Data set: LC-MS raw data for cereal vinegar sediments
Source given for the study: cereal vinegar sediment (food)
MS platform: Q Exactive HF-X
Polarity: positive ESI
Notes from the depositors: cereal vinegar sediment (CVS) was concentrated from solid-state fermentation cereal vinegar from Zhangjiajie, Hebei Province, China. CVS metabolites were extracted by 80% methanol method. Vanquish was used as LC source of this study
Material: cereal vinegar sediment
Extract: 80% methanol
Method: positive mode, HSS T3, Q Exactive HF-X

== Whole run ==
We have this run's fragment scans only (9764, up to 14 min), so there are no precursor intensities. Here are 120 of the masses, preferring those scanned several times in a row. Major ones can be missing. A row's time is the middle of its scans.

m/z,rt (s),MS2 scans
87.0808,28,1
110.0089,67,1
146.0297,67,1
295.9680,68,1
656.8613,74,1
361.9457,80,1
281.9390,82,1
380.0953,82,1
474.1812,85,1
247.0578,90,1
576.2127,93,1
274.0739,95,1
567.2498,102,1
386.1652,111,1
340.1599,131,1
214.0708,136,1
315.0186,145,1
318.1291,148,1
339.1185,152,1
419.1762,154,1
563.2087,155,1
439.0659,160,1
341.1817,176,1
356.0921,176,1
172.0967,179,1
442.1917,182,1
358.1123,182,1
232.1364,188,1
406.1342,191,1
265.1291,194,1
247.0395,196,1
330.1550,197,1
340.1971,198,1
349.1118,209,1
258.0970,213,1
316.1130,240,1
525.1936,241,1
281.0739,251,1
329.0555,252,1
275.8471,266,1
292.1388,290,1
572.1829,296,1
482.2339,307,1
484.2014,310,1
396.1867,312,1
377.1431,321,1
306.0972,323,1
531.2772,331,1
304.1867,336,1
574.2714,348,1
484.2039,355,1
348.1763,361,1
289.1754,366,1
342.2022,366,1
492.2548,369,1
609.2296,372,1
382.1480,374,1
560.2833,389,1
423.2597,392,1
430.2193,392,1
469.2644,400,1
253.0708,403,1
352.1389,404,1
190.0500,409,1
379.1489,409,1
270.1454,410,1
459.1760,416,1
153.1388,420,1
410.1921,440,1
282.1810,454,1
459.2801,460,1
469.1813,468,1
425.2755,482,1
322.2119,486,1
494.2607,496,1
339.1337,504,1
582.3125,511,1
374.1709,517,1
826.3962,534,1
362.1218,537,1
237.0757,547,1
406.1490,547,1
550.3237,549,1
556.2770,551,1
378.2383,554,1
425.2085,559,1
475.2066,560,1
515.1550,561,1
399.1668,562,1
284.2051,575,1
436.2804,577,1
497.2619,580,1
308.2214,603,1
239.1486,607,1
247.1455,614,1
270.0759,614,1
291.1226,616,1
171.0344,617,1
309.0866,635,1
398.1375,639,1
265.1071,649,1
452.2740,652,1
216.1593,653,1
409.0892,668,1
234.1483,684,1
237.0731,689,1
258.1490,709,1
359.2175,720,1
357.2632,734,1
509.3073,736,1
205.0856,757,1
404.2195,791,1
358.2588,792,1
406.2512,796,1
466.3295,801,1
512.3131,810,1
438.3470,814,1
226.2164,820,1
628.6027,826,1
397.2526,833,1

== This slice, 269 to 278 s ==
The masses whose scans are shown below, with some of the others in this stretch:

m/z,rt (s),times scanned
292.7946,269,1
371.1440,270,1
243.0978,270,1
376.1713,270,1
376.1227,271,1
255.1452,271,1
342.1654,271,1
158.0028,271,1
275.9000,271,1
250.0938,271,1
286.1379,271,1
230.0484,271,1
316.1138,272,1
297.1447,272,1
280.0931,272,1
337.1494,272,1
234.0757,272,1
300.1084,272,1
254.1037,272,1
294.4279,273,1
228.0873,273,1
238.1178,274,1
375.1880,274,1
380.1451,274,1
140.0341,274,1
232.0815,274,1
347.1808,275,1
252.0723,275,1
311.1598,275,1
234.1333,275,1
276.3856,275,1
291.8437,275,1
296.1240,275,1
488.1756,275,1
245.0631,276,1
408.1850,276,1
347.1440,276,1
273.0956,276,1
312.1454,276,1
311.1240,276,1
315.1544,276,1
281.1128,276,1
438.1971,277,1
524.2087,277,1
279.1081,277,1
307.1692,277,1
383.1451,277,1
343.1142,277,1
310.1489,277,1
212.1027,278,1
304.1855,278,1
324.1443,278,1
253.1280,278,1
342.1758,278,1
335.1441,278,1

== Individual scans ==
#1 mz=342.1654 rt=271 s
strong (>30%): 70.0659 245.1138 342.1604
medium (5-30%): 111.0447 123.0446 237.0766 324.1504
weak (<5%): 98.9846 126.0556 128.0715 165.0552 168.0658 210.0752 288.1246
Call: Ranked ion formulas (unconfirmed): C15H24N3O6+, score 0.88. If right, neutral C15H23N3O6, [M+H]+. Assuming C15H24N3O6+: fragment formulas: 245.1138 C10H17N2O5+, 237.0766 C12H13O5+, 168.0658 C8H10NO3+, 165.0552 C9H9O3+, 128.0715 C6H10NO2+, 126.0556 C6H8NO2+, 123.0446 C7H7O2+, 111.0447 C6H7O2+, 70.0659 C4H8N+. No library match.

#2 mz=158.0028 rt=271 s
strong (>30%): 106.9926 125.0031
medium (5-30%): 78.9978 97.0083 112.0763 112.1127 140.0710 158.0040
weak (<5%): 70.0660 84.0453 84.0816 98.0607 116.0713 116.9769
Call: Formula: undetermined. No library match.

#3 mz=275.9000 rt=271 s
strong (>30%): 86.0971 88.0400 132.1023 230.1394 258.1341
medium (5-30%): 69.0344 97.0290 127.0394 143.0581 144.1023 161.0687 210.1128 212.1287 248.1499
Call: Formula: undetermined. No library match.

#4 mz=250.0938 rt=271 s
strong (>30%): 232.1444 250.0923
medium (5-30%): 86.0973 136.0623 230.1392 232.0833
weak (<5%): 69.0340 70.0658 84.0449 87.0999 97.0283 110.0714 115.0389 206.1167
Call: Neutral losses: H2O to 232.0833. Fragments with one fitting formula: 136.0623 C5H6N5+, 86.0973 C5H12N+, 69.0340 C4H5O+. Commonly read as 136.0623 (protonated adenine), 86.0973 (leucine or isoleucine immonium), though other structures fit. Formula: undetermined. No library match.

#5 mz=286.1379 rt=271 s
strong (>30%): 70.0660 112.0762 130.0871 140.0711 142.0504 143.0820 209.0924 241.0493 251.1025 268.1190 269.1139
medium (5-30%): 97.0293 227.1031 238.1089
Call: Neutral losses: NH3 to 269.1139, H2O + NH3 to 251.1025. Fragments with one fitting formula: 143.0820 C6H11N2O2+, 130.0871 C6H12NO2+, 112.0762 C6H10NO+, 70.0660 C4H8N+. Commonly read as 70.0660 (proline immonium), though other structures fit. Formula: undetermined. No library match.

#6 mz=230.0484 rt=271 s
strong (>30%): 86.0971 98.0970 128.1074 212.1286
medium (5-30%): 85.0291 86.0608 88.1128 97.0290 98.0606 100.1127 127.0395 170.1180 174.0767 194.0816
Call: Fragments with one fitting formula: 127.0395 C6H7O3+, 98.0606 C5H8NO+, 97.0290 C5H5O2+, 86.0608 C4H8NO+, 85.0291 C4H5O2+. Formula: undetermined. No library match.

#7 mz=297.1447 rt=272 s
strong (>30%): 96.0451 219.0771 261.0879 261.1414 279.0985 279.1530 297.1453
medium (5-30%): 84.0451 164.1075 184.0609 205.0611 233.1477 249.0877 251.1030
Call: Neutral losses: C2H6O to 251.1030. Fragments with one fitting formula: 164.1075 C10H14NO+, 96.0451 C5H6NO+, 84.0451 C4H6NO+. Commonly read as 84.0451 (glutamate or glutamine fragment), though other structures fit. Formula: undetermined. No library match.

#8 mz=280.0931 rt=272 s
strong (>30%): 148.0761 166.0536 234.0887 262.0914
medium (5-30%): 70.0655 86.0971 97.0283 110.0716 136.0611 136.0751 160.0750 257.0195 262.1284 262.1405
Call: Neutral losses: CH2O2 to 234.0887. Fragments with one fitting formula: 110.0716 C5H8N3+, 86.0971 C5H12N+, 70.0655 C4H8N+. Commonly read as 110.0716 (histidine immonium), 86.0971 (leucine or isoleucine immonium), 70.0655 (proline immonium), though other structures fit. Formula: undetermined. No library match.

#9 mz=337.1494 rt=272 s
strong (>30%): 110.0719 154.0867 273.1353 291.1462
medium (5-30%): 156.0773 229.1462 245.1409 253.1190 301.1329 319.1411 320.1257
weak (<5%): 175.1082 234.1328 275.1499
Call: Neutral losses: H2O to 319.1411, CH2O2 to 291.1462, CH2O2 + H2O to 273.1353. Ranked ion formulas (unconfirmed): C15H21N4O5+, score 0.79. If right, neutral C15H20N4O5, [M+H]+. Assuming C15H21N4O5+: assigned product ions: 320.1257 C15H18N3O5+, 319.1411 C15H19N4O4+, 291.1462 C14H19N4O3+, 273.1353 C14H17N4O2+, 253.1190 C12H17N2O4+, 245.1409 C13H17N4O+, 229.1462 C13H17N4+, 156.0773 C6H10N3O2+, 154.0867 C8H12NO2+, 110.0719 C5H8N3+. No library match.

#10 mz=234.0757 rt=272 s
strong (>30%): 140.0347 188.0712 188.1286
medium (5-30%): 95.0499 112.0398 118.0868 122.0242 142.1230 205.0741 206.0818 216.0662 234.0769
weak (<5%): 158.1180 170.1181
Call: Composition C12H12NO4+; not identified further.
Fragment ions:
- m/z 234.0769 C12H12NO4+ (precursor)
- m/z 216.0662 C12H10NO3+ (H2O lost)
- m/z 206.0818 C11H12NO3+ (CO lost)
- m/z 188.0712 C11H10NO2+ (CH2O2 lost)
- m/z 140.0347 C6H6NO3+ (C6H6O lost)
- m/z 122.0242 C6H4NO2+
- m/z 112.0398 C5H6NO2+
- m/z 95.0499 C6H7O+

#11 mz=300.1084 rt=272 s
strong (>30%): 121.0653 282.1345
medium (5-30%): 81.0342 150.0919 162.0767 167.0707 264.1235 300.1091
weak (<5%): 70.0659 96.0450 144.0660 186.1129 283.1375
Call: Ion formula probably C13H18NO7+. This ion alone may not settle the call. Much of the strong signal is not assigned to this ion.

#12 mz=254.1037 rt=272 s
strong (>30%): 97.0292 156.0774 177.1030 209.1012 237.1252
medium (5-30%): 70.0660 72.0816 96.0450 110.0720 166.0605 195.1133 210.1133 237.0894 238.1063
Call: Fragments with one fitting formula: 110.0720 C5H8N3+, 97.0292 C5H5O2+, 96.0450 C5H6NO+, 72.0816 C4H10N+, 70.0660 C4H8N+. Commonly read as 70.0660 (proline immonium), though other structures fit. Formula: undetermined. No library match.

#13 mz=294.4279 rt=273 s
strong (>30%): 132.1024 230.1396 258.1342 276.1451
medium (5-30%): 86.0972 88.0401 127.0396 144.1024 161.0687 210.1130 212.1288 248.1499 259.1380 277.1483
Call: Fragments with one fitting formula: 88.0401 C3H6NO2+, 86.0972 C5H12N+. Commonly read as 86.0972 (leucine or isoleucine immonium), though other structures fit. Formula: undetermined. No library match.

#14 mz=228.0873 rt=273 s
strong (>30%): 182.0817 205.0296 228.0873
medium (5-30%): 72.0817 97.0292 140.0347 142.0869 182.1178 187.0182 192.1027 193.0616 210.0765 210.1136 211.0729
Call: Ion formula probably C10H14NO5+.
Fragment ions:
- m/z 228.0873 C10H14NO5+ (precursor)
- m/z 210.0765 C10H12NO4+ (H2O lost)
- m/z 182.0817 C9H12NO3+ (CH2O2 lost)
- m/z 142.0869 C7H12NO2+ (C3H2O3 lost)
- m/z 140.0347 C6H6NO3+ (C4H8O2 lost)
- m/z 97.0292 C5H5O2+
- m/z 72.0817 C4H10N+

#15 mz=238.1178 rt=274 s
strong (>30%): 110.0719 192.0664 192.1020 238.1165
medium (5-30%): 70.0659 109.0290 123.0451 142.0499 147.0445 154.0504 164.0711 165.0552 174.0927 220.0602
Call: Fragments with one fitting formula: 154.0504 C7H8NO3+, 123.0451 C7H7O2+, 110.0719 C5H8N3+, 109.0290 C6H5O2+, 70.0659 C4H8N+. Commonly read as 110.0719 (histidine immonium), though other structures fit. Formula: undetermined. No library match.

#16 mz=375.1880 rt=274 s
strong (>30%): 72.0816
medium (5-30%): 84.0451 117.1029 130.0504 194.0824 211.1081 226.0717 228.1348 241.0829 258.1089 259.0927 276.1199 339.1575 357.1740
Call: Tentatively Val-Gln-Glu, CC(C)C(N)C(=O)NC(CCC(N)=O)C(=O)NC(CCC(=O)O)C(=O)O or a related isomer (C15H26N4O7, [M+H]+).
Fragment ions:
- m/z 276.1199 C10H18N3O6+ (C5H9NO lost)
- m/z 259.0927 C10H15N2O6+
- m/z 258.1089 C10H16N3O5+
- m/z 241.0829 C10H13N2O5+
- m/z 228.1348 C10H18N3O3+
- m/z 226.0717 C10H12NO5+
- m/z 211.1081 C10H15N2O3+
- m/z 194.0824 C10H12NO3+
- m/z 130.0504 C5H8NO3+
- m/z 117.1029 C5H13N2O+
- m/z 84.0451 C4H6NO+
- m/z 72.0816 C4H10N+

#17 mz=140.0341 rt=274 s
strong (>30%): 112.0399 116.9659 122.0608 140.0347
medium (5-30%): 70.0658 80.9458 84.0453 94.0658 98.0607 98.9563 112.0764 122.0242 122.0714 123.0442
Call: Ion formula probably C6H6NO3+. Possibly formed in the source.

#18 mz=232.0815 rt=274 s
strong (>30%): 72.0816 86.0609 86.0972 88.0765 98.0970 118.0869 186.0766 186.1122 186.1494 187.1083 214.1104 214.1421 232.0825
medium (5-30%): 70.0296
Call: Ion formula probably C9H14NO6+.
Fragment ions:
- m/z 232.0825 C9H14NO6+ (precursor)
- m/z 186.0766 C8H12NO4+ (CH2O2 lost)
- m/z 118.0869 C5H12NO2+
- m/z 98.0970 C6H12N+
- m/z 88.0765 C4H10NO+
- m/z 86.0972 C5H12N+
- m/z 86.0609 C4H8NO+
- m/z 72.0816 C4H10N+
- m/z 70.0296 C3H4NO+

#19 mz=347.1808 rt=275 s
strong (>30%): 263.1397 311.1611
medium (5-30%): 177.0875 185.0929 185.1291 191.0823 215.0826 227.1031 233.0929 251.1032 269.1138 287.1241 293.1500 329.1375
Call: Neutral losses: 2 H2O to 311.1611, C6H10O5 to 185.1291. Ranked ion formulas (unconfirmed): C15H27N2O7+, score 0.53. If right, neutral C15H26N2O7, [M+H]+. Assuming C15H27N2O7+: fragments: 311.1611 C15H23N2O5+, 293.1500 C15H21N2O4+, 287.1241 C12H19N2O6+, 269.1138 C12H17N2O5+, 263.1397 C14H19N2O3+, 251.1032 C12H15N2O4+, 233.0929 C12H13N2O3+, 227.1031 C10H15N2O4+, 215.0826 C12H11N2O2+, 185.1291 C9H17N2O2+, 185.0929 C8H13N2O3+, 177.0875 C6H13N2O4+. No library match.

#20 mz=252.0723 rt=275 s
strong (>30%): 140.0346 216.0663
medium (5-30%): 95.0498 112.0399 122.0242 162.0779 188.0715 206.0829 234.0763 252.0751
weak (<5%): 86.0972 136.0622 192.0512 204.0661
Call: Fragments with one fitting formula: 162.0779 C7H8N5+, 112.0399 C5H6NO2+. Formula: undetermined. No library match.

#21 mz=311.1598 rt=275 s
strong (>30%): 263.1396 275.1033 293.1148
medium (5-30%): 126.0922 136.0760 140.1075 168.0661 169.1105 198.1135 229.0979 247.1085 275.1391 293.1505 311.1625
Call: Ion formula probably C15H23N2O5+. This spectrum alone may not be enough to confirm it.
Fragment ions:
- m/z 311.1625 C15H23N2O5+ (precursor)
- m/z 293.1505 C15H21N2O4+ (H2O lost)
- m/z 263.1396 C14H19N2O3+ (CH4O2 lost)
- m/z 247.1085 C13H15N2O3+
- m/z 229.0979 C13H13N2O2+
- m/z 198.1135 C10H16NO3+
- m/z 168.0661 C8H10NO3+
- m/z 140.1075 C8H14NO+
- m/z 136.0760 C8H10NO+
- m/z 126.0922 C7H12NO+

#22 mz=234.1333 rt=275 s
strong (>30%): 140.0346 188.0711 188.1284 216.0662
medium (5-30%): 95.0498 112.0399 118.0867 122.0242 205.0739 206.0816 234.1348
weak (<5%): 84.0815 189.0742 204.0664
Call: Composition C10H20NO5+; not identified further. Much of the strong signal is not assigned to this ion.

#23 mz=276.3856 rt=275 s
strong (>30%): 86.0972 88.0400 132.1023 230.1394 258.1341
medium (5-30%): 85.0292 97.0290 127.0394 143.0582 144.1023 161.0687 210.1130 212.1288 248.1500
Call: Formula: undetermined. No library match.

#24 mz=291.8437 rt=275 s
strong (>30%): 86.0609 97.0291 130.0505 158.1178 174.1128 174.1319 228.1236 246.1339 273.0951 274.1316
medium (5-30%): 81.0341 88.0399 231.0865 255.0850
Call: Fragments with one fitting formula: 88.0399 C3H6NO2+, 86.0609 C4H8NO+, 81.0341 C5H5O+. Formula: undetermined. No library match.

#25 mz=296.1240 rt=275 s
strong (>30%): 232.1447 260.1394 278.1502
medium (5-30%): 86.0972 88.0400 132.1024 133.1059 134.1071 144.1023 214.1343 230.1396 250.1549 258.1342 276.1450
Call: Fragments with one fitting formula: 144.1023 C7H14NO2+, 132.1024 C6H14NO2+, 88.0400 C3H6NO2+, 86.0972 C5H12N+. Commonly read as 86.0972 (leucine or isoleucine immonium), though other structures fit. Formula: undetermined. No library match.

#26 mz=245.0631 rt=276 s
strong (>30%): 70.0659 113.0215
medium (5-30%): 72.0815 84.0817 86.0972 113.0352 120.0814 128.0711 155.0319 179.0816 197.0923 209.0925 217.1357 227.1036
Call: Neutral losses: C5H8O4 to 113.0215. Formula: undetermined. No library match.

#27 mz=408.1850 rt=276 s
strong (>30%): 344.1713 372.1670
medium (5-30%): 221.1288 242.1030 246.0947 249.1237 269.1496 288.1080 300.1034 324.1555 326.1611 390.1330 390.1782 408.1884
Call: Neutral losses: CH2O2 + H2O to 344.1713. Formula: undetermined. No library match.

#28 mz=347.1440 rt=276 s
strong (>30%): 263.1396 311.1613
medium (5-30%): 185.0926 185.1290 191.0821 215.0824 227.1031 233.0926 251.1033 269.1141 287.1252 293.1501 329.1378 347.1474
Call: Neutral losses: C2H4O2 to 287.1252, C6H10O5 to 185.0926. Formula: undetermined. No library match.

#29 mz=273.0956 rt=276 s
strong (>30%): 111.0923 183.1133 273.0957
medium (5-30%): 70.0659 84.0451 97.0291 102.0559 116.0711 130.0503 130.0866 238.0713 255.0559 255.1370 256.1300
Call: Fragments with one fitting formula: 130.0866 C6H12NO2+, 130.0503 C5H8NO3+, 116.0711 C5H10NO2+, 111.0923 C6H11N2+, 102.0559 C4H8NO2+, 97.0291 C5H5O2+, 84.0451 C4H6NO+, 70.0659 C4H8N+. Formula: undetermined. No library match.

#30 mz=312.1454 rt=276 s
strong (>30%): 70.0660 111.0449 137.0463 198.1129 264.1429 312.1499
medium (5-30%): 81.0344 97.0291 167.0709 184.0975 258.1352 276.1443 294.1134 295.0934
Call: Neutral losses: CH4S to 264.1429. Fragments with one fitting formula: 137.0463 C5H5N4O+, 111.0449 C6H7O2+, 97.0291 C5H5O2+, 81.0344 C5H5O+, 70.0660 C4H8N+. Commonly read as 70.0660 (proline immonium), though other structures fit. Formula: undetermined. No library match.

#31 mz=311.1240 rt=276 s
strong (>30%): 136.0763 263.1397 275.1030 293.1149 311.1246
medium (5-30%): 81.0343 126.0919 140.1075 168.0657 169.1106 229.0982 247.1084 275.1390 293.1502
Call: Ion formula probably C14H19N2O6+. This scan alone may not settle the call.
Fragment ions:
- m/z 311.1246 C14H19N2O6+ (precursor)
- m/z 293.1149 C14H17N2O5+ (H2O lost)
- m/z 275.1030 C14H15N2O4+ (2 H2O lost)
- m/z 247.1084 C13H15N2O3+ (CH2O2 + H2O lost)
- m/z 229.0982 C13H13N2O2+
- m/z 168.0657 C8H10NO3+
- m/z 140.1075 C8H14NO+
- m/z 136.0763 C8H10NO+
- m/z 126.0919 C7H12NO+
- m/z 81.0343 C5H5O+

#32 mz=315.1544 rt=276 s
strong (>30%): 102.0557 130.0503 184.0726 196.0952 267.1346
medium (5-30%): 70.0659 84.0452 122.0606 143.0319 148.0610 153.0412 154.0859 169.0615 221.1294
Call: Fragments with one fitting formula: 169.0615 C7H9N2O3+, 148.0610 C5H10NO4+, 130.0503 C5H8NO3+, 122.0606 C7H8NO+, 102.0557 C4H8NO2+, 84.0452 C4H6NO+, 70.0659 C4H8N+. Commonly read as 84.0452 (glutamate or glutamine fragment), 70.0659 (proline immonium), though other structures fit. Formula: undetermined. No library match.

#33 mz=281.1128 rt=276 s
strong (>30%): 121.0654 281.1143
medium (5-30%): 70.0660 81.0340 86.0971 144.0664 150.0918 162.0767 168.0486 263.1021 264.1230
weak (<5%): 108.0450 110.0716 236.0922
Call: Ion C13H17N2O5+, likely [M+H]+ of C13H16N2O5; structure open.
Fragment ions:
- m/z 281.1143 C13H17N2O5+ (precursor)
- m/z 236.0922 C12H14NO4+ (CH3NO lost)
- m/z 162.0767 C6H12NO4+
- m/z 150.0918 C9H12NO+
- m/z 144.0664 C6H10NO3+
- m/z 121.0654 C8H9O+
- m/z 108.0450 C6H6NO+
- m/z 86.0971 C5H12N+
- m/z 81.0340 C5H5O+
- m/z 70.0660 C4H8N+

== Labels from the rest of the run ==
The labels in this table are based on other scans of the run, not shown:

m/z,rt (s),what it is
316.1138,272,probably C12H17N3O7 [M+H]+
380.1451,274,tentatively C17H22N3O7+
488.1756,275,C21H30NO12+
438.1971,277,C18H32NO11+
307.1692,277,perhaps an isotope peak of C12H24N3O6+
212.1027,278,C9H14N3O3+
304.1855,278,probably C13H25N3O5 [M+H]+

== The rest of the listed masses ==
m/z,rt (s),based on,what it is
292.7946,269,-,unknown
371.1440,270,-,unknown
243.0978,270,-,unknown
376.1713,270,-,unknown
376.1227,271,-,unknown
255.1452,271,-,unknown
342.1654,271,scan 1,unknown
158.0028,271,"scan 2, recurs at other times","unknown (perhaps background, or a peak's tail)"
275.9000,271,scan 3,unknown
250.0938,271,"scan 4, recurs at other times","unknown (perhaps background, or a peak's tail)"
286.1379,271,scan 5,unknown
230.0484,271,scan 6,unknown
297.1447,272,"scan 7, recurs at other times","unknown (perhaps background, or a peak's tail)"
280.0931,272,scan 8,unknown
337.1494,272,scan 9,unknown
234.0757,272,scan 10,C12H12NO4+
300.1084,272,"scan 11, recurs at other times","tentatively C13H18NO7+ (the spectrum may be mixed) (perhaps background, or a peak's tail)"
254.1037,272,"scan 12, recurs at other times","unknown (perhaps background, or a peak's tail)"
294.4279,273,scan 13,unknown
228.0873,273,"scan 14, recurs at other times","tentatively C10H14NO5+ (perhaps background, or a peak's tail)"
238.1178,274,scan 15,unknown
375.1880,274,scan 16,"tentatively Val-Gln-Glu or an isomer, C15H26N4O7 [M+H]+"
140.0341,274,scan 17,tentatively C6H6NO3+
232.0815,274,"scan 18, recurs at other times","tentatively C9H14NO6+ (perhaps background, or a peak's tail)"
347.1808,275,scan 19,unknown
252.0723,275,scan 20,unknown
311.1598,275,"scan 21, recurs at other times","tentatively C15H23N2O5+ (perhaps background, or a peak's tail)"
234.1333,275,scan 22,probably C10H20NO5+ (the spectrum may be mixed)
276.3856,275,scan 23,unknown
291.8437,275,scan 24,unknown
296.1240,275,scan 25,unknown
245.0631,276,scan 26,unknown
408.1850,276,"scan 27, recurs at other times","unknown (perhaps background, or a peak's tail)"
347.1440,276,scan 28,unknown
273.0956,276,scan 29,unknown
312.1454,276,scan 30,unknown
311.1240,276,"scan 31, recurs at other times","tentatively C14H19N2O6+ (perhaps background, or a peak's tail)"
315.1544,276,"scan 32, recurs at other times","unknown (perhaps background, or a peak's tail)"
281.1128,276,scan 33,probably C13H16N2O5 [M+H]+
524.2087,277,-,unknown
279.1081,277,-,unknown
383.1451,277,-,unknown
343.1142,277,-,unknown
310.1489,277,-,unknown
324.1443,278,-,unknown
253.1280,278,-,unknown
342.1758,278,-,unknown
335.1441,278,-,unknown